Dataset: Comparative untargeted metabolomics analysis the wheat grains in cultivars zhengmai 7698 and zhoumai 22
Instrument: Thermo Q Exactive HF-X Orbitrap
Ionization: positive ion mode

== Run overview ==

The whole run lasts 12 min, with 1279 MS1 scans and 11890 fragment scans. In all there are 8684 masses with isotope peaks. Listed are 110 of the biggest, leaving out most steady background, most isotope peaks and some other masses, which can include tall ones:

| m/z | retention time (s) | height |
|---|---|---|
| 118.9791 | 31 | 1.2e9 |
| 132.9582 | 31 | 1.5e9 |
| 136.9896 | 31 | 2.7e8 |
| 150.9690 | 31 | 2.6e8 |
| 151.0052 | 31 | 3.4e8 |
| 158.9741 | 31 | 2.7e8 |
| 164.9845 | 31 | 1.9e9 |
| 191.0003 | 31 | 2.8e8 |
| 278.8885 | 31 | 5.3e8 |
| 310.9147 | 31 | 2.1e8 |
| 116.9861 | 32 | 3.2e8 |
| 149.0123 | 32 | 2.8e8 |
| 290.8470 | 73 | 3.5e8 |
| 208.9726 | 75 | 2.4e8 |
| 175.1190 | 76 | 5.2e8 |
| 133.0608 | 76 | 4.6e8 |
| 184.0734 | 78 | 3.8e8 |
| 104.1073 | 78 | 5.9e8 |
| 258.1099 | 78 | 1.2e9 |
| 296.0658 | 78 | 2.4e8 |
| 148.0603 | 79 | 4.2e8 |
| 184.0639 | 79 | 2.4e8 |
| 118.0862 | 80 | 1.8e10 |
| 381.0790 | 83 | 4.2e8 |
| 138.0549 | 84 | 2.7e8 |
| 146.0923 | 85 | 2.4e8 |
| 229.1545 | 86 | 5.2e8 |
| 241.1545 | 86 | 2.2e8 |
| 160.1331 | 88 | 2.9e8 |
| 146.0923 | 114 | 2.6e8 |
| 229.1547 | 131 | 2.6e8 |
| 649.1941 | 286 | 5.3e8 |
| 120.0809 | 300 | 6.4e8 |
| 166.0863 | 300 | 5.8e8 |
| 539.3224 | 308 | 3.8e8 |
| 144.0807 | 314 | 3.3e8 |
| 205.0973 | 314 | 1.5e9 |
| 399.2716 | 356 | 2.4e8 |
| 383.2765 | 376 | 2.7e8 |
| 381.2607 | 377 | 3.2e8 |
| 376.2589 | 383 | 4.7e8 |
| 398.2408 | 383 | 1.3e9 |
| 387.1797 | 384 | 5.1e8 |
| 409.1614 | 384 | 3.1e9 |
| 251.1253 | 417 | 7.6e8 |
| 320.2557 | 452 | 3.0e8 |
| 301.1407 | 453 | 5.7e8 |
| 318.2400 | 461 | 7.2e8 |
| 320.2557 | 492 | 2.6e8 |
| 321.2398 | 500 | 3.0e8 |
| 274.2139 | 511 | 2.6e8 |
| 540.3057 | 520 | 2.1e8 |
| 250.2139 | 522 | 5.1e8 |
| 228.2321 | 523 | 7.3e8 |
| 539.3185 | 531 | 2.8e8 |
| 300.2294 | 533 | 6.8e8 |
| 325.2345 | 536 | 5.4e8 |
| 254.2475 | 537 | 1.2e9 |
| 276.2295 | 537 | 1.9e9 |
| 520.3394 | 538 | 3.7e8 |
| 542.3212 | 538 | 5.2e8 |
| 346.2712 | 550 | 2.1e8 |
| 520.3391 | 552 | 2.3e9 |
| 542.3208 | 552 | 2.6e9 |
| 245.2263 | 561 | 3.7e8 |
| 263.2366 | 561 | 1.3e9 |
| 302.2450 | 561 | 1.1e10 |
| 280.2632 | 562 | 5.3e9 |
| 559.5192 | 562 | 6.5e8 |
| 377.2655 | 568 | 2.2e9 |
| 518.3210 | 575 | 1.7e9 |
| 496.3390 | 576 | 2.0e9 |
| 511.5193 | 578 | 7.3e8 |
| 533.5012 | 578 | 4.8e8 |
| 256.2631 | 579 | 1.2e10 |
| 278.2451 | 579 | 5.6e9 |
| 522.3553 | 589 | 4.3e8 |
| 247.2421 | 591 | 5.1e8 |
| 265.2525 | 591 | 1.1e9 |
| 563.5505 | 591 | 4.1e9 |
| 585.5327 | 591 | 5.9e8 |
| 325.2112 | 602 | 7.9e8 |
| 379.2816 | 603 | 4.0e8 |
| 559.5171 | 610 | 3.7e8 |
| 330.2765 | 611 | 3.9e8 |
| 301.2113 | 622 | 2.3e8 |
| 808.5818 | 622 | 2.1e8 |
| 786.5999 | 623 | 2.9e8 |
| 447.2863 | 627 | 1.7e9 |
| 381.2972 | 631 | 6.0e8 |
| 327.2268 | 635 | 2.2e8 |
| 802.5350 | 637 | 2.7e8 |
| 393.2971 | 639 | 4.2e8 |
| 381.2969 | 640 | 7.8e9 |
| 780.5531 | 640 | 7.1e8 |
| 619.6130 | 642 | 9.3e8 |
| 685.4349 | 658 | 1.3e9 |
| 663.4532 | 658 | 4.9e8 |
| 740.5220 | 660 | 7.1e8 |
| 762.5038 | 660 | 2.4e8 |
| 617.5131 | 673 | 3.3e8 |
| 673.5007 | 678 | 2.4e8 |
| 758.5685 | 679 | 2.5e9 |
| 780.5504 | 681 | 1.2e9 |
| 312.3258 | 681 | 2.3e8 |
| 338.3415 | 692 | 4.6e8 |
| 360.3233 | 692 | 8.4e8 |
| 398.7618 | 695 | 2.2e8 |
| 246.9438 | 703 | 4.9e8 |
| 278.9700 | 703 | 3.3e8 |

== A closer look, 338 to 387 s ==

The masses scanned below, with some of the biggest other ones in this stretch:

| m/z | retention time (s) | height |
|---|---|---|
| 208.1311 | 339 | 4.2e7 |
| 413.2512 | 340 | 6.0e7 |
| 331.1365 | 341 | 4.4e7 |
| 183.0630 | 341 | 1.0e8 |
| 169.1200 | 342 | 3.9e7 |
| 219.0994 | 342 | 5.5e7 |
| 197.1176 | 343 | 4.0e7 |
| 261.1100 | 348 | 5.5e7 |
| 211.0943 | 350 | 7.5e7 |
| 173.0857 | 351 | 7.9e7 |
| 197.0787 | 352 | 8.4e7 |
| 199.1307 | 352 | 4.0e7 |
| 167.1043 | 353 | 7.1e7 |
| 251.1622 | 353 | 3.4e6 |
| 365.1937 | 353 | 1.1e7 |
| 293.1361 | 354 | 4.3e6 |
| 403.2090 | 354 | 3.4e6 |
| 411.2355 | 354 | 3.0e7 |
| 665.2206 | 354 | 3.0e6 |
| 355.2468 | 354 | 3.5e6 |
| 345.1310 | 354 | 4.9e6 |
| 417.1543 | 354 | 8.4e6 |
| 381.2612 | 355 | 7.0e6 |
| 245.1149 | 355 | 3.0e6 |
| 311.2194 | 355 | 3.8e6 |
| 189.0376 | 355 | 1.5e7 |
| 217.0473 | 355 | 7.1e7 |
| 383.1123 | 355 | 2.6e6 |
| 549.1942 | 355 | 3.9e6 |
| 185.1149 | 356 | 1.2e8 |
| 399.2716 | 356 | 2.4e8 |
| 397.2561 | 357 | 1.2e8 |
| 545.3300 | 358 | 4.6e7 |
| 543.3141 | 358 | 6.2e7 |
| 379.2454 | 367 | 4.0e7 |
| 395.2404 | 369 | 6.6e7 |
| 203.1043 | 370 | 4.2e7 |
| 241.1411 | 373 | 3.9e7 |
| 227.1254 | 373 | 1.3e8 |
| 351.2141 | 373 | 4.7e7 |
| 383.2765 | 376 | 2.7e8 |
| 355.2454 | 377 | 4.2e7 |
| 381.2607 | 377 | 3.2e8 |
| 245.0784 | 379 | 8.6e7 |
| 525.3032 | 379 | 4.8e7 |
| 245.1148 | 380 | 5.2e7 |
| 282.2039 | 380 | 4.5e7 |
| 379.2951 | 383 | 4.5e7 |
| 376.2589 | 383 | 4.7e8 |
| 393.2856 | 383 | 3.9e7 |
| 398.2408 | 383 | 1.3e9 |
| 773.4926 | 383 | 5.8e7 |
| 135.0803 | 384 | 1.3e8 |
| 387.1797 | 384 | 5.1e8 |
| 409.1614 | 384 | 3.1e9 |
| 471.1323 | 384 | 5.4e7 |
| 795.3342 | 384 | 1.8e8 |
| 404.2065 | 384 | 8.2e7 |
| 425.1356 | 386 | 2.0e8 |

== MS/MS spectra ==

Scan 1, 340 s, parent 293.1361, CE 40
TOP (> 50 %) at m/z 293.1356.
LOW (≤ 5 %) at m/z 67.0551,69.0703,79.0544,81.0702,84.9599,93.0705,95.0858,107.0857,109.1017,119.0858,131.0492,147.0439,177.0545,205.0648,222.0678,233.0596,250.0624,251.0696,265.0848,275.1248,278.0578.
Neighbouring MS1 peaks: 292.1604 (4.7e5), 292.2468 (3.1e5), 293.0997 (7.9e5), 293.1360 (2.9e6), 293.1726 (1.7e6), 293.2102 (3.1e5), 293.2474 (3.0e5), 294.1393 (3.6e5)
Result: Likely formula C14H22O5 ([M+Na]+, ion C14H22NaO5+). This scan alone may not settle the call. The spectrum may be mixed.
Peak assignments:
  293.1356 = precursor
  275.1248 = C14H20NaO4+ (loss of H2O)
  147.0439 = C9H7O2+
  131.0492 = C9H7O+
  119.0858 = C9H11+
  109.1017 = C8H13+
  107.0857 = C8H11+
  95.0858 = C7H11+
  93.0705 = C7H9+
  81.0702 = C6H9+
  79.0544 = C6H7+
  69.0703 = C5H9+
  67.0551 = C5H7+

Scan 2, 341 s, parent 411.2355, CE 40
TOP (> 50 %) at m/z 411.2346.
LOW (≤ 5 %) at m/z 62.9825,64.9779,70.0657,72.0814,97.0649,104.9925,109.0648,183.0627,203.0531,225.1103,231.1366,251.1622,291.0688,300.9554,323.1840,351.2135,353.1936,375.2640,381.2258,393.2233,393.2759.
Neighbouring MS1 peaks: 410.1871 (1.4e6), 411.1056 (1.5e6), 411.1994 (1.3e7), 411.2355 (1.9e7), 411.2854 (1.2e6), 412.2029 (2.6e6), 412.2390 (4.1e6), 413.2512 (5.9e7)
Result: Neutral losses: CH2O to 381.2258. Fragments with one fitting formula: 97.0649 C6H9O+, 72.0814 C4H10N+, 70.0657 C4H8N+.

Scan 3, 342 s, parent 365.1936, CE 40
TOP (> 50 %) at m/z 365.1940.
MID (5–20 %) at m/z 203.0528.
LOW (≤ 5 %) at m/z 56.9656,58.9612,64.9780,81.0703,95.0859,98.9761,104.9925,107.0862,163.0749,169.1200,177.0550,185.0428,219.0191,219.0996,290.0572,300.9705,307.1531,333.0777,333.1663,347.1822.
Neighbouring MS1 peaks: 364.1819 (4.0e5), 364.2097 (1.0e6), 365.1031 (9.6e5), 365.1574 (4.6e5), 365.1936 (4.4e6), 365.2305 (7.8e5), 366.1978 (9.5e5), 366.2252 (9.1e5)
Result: Ion formula probably C18H30NaO6+.
Peak assignments:
  365.1940 = precursor
  347.1822 = C18H28NaO5+ (loss of H2O)
  307.1531 = C15H24NaO5+ (loss of C3H6O)
  219.0996 = C11H16NaO3+
  203.0528 = C6H12NaO6+
  185.0428 = C6H10NaO5+
  177.0550 = C10H9O3+
  169.1200 = C8H18NaO2+
  163.0749 = C10H11O2+
  107.0862 = C8H11+
  95.0859 = C7H11+
  81.0703 = C6H9+

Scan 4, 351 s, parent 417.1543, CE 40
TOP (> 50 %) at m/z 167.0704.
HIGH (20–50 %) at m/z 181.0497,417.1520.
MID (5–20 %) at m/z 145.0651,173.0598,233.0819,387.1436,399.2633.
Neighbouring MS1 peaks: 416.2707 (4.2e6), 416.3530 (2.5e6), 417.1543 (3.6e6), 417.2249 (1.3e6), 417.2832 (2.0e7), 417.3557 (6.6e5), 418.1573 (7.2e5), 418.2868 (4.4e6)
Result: Composition C22H25O8+; not identified further. Likely class: Furanoid lignans.
Peak assignments:
  417.1520 = precursor
  387.1436 = C21H23O7+ (loss of CH2O)
  233.0819 = C13H13O4+
  181.0497 = C9H9O4+
  173.0598 = C11H9O2+
  167.0704 = C9H11O3+
  145.0651 = C10H9O+
Chance of each structure for C22H26O9 [M+H-H2O]+:
  Ciwujiatone, COc1cc(C(=O)C2COC(c3cc(OC)c(O)c(OC)c3)C2CO)cc(OC)c1O, p=0.34
  none of these, p=0.66

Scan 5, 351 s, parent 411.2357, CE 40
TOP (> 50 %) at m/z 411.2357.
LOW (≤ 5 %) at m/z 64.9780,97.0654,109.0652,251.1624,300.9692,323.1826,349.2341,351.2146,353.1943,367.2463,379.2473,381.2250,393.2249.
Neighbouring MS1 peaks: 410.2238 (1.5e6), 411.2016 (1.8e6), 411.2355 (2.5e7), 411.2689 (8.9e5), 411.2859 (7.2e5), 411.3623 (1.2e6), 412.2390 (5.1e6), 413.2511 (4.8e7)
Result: Likely formula C20H36O7 ([M+Na]+, ion C20H36NaO7+).
Peak assignments:
  411.2357 = precursor
  393.2249 = C20H34NaO6+ (loss of H2O)
  381.2250 = C19H34NaO6+ (loss of CH2O)
  367.2463 = C19H36NaO5+ (loss of CO2)
  353.1943 = C17H30NaO6+ (loss of C3H6O)
  351.2146 = C18H32NaO5+ (loss of C2H4O2)
  323.1826 = C16H28NaO5+ (loss of C4H8O2)
  251.1624 = C13H24NaO3+
  109.0652 = C7H9O+
  97.0654 = C6H9O+

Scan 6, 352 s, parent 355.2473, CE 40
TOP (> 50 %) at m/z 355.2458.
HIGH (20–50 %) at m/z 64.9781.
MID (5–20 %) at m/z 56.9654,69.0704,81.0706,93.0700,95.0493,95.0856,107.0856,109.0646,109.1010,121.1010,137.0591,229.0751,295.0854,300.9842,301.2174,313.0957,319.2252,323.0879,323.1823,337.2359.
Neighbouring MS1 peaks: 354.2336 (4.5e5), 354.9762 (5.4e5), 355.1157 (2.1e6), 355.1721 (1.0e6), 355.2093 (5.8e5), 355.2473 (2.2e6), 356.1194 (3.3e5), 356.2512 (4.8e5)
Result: Fragments with one fitting formula: 121.1010 C9H13+, 109.1010 C8H13+, 107.0856 C8H11+, 95.0856 C7H11+, 95.0493 C6H7O+, 93.0700 C7H9+, 81.0706 C6H9+, 69.0704 C5H9+. The spectrum may be mixed.

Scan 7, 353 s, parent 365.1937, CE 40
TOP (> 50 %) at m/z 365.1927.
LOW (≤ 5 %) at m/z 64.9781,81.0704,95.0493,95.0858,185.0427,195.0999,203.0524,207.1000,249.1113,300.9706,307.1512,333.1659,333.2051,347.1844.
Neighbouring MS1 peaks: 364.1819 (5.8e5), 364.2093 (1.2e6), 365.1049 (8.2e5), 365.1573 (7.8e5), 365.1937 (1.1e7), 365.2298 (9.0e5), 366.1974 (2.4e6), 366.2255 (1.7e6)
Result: Likely formula C18H30O6 ([M+Na]+, ion C18H30NaO6+).
Peak assignments:
  365.1927 = precursor
  347.1844 = C18H28NaO5+ (loss of H2O)
  307.1512 = C15H24NaO5+ (loss of C3H6O)
  249.1113 = C12H18NaO4+
  207.1000 = C10H16NaO3+
  203.0524 = C6H12NaO6+
  195.0999 = C9H16NaO3+
  185.0427 = C6H10NaO5+
  95.0858 = C7H11+
  95.0493 = C6H7O+
  81.0704 = C6H9+

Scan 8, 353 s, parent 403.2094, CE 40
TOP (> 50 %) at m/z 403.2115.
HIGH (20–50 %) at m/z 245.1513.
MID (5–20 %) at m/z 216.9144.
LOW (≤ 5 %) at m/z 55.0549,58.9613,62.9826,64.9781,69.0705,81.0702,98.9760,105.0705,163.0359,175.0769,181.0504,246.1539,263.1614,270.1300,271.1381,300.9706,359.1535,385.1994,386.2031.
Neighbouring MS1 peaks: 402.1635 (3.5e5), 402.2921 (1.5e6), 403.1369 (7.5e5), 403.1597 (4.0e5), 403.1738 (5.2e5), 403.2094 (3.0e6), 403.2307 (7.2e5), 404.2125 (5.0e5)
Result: Ion formula probably C21H32NaO6+.
Peak assignments:
  403.2115 = precursor
  385.1994 = C21H30NaO5+ (loss of H2O)
  263.1614 = C14H24NaO3+
  245.1513 = C14H22NaO2+
  181.0504 = C9H9O4+
  105.0705 = C8H9+
  81.0702 = C6H9+
  69.0705 = C5H9+
  55.0549 = C4H7+

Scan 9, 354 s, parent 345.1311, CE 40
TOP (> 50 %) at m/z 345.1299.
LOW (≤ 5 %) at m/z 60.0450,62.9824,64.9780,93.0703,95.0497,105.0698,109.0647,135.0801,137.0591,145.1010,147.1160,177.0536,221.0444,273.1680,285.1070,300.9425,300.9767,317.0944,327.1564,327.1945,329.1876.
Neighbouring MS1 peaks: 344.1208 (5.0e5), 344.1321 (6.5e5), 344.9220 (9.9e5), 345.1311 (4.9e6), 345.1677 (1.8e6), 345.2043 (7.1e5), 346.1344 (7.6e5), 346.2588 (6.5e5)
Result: Ion formula probably C17H22NaO6+.

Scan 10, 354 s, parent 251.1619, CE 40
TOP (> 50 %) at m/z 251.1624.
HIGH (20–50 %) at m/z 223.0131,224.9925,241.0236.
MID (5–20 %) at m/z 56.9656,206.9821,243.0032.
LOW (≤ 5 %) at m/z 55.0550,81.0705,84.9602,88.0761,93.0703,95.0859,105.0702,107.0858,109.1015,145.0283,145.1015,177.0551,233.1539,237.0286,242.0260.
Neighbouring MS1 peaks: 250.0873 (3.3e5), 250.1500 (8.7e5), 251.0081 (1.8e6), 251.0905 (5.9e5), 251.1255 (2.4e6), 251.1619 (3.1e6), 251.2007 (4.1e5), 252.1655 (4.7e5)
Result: Appears at about the same time as scan 5, whose fragments include this mass, so it may be a piece formed before the scan. From this scan alone: Fragments with one fitting formula: 109.1015 C8H13+, 95.0859 C7H11+, 88.0761 C4H10NO+, 81.0705 C6H9+, 55.0550 C4H7+. The spectrum may be mixed.

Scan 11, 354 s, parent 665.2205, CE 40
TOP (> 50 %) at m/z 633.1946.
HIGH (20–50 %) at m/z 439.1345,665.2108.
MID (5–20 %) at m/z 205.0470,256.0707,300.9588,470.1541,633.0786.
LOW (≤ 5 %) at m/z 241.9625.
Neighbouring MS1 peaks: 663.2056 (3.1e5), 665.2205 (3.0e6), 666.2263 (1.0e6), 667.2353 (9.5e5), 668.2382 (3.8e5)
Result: Likely formula C33H38O13 ([M+Na]+, ion C33H38NaO13+).
Peak assignments:
  633.1946 = C32H34NaO12+ (loss of CH4O)
  470.1541 = C23H27NaO9+•
  205.0470 = C9H10NaO4+

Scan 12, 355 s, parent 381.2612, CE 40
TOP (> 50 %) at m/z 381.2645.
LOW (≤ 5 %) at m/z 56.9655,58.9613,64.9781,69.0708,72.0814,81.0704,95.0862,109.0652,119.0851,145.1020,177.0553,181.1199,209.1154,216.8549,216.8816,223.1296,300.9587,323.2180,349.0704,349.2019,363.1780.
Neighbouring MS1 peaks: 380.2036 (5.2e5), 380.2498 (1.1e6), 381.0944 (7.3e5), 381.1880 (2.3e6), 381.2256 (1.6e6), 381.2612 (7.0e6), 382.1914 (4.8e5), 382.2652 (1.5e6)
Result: Composition C20H38NaO5+; not identified further. Another ion of the same compound would help confirm this.

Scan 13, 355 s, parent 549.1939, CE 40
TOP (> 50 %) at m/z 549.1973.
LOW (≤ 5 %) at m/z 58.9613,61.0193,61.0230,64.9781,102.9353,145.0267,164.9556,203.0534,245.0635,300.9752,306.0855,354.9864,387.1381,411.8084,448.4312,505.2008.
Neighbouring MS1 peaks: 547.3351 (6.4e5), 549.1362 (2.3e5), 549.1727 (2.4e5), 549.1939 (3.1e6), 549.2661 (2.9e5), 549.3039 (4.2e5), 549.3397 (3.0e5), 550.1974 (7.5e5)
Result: Ion formula probably C25H34NaO12+. This scan alone may not settle the call.

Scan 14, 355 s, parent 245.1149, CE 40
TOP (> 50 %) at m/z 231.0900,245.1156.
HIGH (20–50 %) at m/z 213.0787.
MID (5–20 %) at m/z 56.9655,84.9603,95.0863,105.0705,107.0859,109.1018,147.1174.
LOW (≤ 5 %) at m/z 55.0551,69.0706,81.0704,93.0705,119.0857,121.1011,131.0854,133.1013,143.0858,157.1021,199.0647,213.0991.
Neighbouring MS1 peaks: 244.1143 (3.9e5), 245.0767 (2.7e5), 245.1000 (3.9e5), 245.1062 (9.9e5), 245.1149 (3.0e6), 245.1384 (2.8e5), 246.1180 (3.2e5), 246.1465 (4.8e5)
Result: Fragments with one fitting formula: 147.1174 C11H15+, 133.1013 C10H13+, 131.0854 C10H11+, 121.1011 C9H13+, 119.0857 C9H11+, 109.1018 C8H13+, 107.0859 C8H11+, 105.0705 C8H9+, 95.0863 C7H11+, 93.0705 C7H9+, 81.0704 C6H9+, 69.0706 C5H9+, 55.0551 C4H7+.

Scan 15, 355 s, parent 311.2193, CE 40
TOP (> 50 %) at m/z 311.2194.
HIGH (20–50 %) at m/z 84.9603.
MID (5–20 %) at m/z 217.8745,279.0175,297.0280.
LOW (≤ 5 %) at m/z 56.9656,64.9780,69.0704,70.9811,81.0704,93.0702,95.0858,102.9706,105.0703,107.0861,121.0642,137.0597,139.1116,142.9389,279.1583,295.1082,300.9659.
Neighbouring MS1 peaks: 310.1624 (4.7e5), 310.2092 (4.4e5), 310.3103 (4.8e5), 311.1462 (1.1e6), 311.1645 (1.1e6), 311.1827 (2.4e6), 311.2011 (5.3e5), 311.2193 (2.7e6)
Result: Fragments with one fitting formula: 107.0861 C8H11+, 105.0703 C8H9+, 95.0858 C7H11+, 93.0702 C7H9+, 81.0704 C6H9+, 69.0704 C5H9+. The spectrum may be mixed.

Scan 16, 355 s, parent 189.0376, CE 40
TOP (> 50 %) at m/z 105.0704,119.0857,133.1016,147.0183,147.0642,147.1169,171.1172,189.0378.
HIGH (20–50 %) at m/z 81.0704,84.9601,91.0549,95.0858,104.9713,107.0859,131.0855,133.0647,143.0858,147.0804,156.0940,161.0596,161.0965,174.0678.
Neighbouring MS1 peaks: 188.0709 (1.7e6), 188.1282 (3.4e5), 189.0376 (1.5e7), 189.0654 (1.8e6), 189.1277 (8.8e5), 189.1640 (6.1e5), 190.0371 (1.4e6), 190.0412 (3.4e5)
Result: Fragments with one fitting formula: 91.0549 C7H7+.

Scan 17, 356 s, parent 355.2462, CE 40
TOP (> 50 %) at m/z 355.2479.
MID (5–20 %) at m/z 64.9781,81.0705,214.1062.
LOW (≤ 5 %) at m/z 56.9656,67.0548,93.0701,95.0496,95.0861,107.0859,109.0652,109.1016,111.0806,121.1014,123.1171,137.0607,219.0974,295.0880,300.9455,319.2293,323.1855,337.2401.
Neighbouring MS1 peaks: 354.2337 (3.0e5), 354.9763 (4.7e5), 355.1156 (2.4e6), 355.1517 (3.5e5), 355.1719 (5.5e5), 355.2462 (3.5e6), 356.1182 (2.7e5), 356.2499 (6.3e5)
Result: Ion formula probably C20H35O5+. The spectrum may be mixed.

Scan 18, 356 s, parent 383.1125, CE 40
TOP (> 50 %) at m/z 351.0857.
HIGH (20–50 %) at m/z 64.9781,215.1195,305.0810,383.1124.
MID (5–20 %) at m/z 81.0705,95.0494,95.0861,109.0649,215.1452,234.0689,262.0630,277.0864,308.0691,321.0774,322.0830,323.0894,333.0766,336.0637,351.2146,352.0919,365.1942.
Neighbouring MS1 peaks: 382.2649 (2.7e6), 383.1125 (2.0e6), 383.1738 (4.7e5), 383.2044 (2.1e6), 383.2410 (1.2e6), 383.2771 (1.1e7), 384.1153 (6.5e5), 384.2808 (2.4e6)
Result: Ion formula probably C21H19O7+. The spectrum may be mixed.
Peak assignments:
  383.1124 = precursor
  351.0857 = C20H15O6+ (loss of CH4O)
  333.0766 = C20H13O5+
  321.0774 = C19H13O5+ (loss of C2H6O2)
  308.0691 = C18H12O5+•
  305.0810 = C19H13O4+ (loss of C2H6O3)
  277.0864 = C18H13O3+
  262.0630 = C17H10O3+•
  234.0689 = C16H10O2+•
  109.0649 = C7H9O+
  95.0861 = C7H11+
  95.0494 = C6H7O+
  81.0705 = C6H9+

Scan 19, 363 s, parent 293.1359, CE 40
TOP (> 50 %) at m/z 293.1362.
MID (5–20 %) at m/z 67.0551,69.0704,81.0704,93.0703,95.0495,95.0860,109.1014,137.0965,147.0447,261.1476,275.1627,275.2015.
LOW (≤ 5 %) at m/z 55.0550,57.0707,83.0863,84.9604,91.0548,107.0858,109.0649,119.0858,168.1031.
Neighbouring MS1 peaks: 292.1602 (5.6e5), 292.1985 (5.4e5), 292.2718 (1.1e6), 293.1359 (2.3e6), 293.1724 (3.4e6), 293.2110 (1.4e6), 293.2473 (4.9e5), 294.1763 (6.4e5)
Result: Likely formula C14H22O5 ([M+Na]+, ion C14H22NaO5+). The spectrum may be mixed.
Peak assignments:
  293.1362 = precursor
  147.0447 = C9H7O2+
  137.0965 = C9H13O+
  119.0858 = C9H11+
  109.1014 = C8H13+
  109.0649 = C7H9O+
  107.0858 = C8H11+
  95.0860 = C7H11+
  95.0495 = C6H7O+
  93.0703 = C7H9+
  91.0548 = C7H7+
  83.0863 = C6H11+
  81.0704 = C6H9+
  69.0704 = C5H9+
  67.0551 = C5H7+
  57.0707 = C4H9+
  55.0550 = C4H7+

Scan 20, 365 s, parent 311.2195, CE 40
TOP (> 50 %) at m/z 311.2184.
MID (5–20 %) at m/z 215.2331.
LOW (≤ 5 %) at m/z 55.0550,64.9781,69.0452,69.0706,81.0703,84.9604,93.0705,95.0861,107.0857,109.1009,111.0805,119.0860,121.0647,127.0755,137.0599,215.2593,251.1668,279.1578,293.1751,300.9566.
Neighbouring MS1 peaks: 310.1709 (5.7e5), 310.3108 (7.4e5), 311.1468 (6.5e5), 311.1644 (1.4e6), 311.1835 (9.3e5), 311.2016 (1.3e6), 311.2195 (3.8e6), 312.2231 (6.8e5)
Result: Fragments with one fitting formula: 109.1009 C8H13+, 107.0857 C8H11+, 95.0861 C7H11+, 93.0705 C7H9+, 81.0703 C6H9+, 69.0706 C5H9+, 69.0452 C3H5N2+, 55.0550 C4H7+. The spectrum may be mixed.

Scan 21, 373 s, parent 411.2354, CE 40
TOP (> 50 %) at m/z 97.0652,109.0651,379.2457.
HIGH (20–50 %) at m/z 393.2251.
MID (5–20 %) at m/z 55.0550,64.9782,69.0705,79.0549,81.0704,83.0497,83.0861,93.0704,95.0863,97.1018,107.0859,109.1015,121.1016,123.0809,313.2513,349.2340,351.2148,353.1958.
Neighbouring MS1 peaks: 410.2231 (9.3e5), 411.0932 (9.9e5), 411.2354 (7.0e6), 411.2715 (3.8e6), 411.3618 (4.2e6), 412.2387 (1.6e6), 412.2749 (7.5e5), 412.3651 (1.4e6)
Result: Neutral losses: H2O to 393.2251. Fragments with one fitting formula: 123.0809 C8H11O+, 121.1016 C9H13+, 109.1015 C8H13+, 109.0651 C7H9O+, 107.0859 C8H11+, 97.1018 C7H13+, 97.0652 C6H9O+, 95.0863 C7H11+, 93.0704 C7H9+, 83.0861 C6H11+, 83.0497 C5H7O+, 81.0704 C6H9+, 79.0549 C6H7+, 69.0705 C5H9+, 55.0550 C4H7+. The spectrum may be mixed.

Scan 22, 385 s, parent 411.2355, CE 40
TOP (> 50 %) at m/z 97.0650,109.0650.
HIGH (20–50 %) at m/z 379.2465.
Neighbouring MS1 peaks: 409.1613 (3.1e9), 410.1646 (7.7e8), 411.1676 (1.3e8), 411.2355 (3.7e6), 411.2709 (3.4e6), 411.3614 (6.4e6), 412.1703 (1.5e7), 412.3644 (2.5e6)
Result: Ion formula probably C20H36NaO7+. Another ion of the same compound would help confirm this. The spectrum may be mixed.
Peak assignments:
  109.0650 = C7H9O+
  97.0650 = C6H9O+

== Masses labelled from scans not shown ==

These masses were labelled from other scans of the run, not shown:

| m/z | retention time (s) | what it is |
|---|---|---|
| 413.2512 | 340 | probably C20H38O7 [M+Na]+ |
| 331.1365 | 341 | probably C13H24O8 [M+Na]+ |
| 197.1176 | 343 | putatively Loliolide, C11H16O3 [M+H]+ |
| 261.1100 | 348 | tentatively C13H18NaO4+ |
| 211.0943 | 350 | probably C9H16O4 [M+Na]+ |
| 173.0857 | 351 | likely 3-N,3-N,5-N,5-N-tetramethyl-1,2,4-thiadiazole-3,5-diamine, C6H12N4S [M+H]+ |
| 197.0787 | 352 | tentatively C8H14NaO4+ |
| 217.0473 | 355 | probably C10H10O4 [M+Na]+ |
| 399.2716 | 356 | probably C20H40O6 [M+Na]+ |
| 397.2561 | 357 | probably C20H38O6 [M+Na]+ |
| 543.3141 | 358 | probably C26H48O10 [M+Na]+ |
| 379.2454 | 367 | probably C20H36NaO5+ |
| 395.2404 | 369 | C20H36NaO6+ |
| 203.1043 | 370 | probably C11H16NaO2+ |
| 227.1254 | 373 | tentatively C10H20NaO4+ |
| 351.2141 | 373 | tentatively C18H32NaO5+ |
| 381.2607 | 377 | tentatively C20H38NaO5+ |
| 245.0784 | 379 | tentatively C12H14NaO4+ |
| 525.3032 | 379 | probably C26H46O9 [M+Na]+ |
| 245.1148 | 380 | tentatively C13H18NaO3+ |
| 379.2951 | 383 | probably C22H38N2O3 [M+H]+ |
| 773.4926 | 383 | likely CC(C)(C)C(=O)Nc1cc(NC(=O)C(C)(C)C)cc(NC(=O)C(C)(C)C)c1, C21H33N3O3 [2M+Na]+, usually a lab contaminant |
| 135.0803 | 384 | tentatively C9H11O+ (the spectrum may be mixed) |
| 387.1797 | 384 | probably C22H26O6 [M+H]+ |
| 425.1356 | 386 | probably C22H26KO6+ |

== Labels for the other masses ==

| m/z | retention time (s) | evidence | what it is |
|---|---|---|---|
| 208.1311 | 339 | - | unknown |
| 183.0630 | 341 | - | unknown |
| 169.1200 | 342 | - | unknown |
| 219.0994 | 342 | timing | probably [M+Na]+ of the molecule that gives 197.1176 (putatively Loliolide) |
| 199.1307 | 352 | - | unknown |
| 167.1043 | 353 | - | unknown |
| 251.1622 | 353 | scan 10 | unknown |
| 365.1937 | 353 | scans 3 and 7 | probably C18H30O6 [M+Na]+ |
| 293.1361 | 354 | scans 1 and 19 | probably C14H22O5 [M+Na]+ (the spectrum may be mixed) |
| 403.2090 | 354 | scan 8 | tentatively C21H32NaO6+ |
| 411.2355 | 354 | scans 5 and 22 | probably C20H36O7 [M+Na]+ |
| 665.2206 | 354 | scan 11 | probably C33H38O13 [M+Na]+ |
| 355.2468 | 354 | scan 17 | tentatively C20H35O5+ (the spectrum may be mixed) |
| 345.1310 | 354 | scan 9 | tentatively C17H22NaO6+ |
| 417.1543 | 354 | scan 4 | C22H25O8+ |
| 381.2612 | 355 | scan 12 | probably C20H38NaO5+ |
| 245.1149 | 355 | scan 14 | unknown |
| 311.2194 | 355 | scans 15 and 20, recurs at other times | unknown (perhaps background, or a peak's tail) |
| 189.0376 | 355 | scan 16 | unknown |
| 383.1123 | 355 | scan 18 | tentatively C21H19O7+ (the spectrum may be mixed) |
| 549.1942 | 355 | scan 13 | tentatively C25H34NaO12+ |
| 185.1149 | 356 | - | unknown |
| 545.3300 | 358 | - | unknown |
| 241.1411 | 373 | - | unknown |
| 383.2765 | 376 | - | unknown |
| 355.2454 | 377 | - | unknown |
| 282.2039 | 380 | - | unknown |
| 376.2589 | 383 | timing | probably [M+H]+ of the molecule that gives 773.4926 (C21H33N3O3), usually a lab contaminant |
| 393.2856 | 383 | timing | probably [M+NH4]+ of the molecule that gives 773.4926 (C21H33N3O3), usually a lab contaminant |
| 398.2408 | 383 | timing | probably [M+Na]+ of the molecule that gives 773.4926 (C21H33N3O3), usually a lab contaminant |
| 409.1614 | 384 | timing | probably [M+Na]+ of the molecule that gives 387.1797 (C22H26O6) |
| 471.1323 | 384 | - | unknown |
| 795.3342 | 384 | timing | probably [2M+Na]+ of the molecule that gives 387.1797 (C22H26O6) |
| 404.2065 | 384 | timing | probably [M+NH4]+ of the molecule that gives 387.1797 (C22H26O6) |

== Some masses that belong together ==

- At 343 s, 2 masses probably come from one molecule, putatively Loliolide (C11H16O3): 197.1176 [M+H]+ and 219.0994 [M+Na]+.
- At 383 s, 4 masses probably come from one molecule, likely CC(C)(C)C(=O)Nc1cc(NC(=O)C(C)(C)C)cc(NC(=O)C(C)(C)C)c1 (C21H33N3O3), usually a lab contaminant: 773.4926 [2M+Na]+, 376.2589 [M+H]+, 398.2408 [M+Na]+ and 393.2856 [M+NH4]+.
- At 384 s, 4 masses probably come from one molecule, C22H26O6: 387.1797 [M+H]+, 409.1614 [M+Na]+, 404.2065 [M+NH4]+ and 795.3342 [2M+Na]+.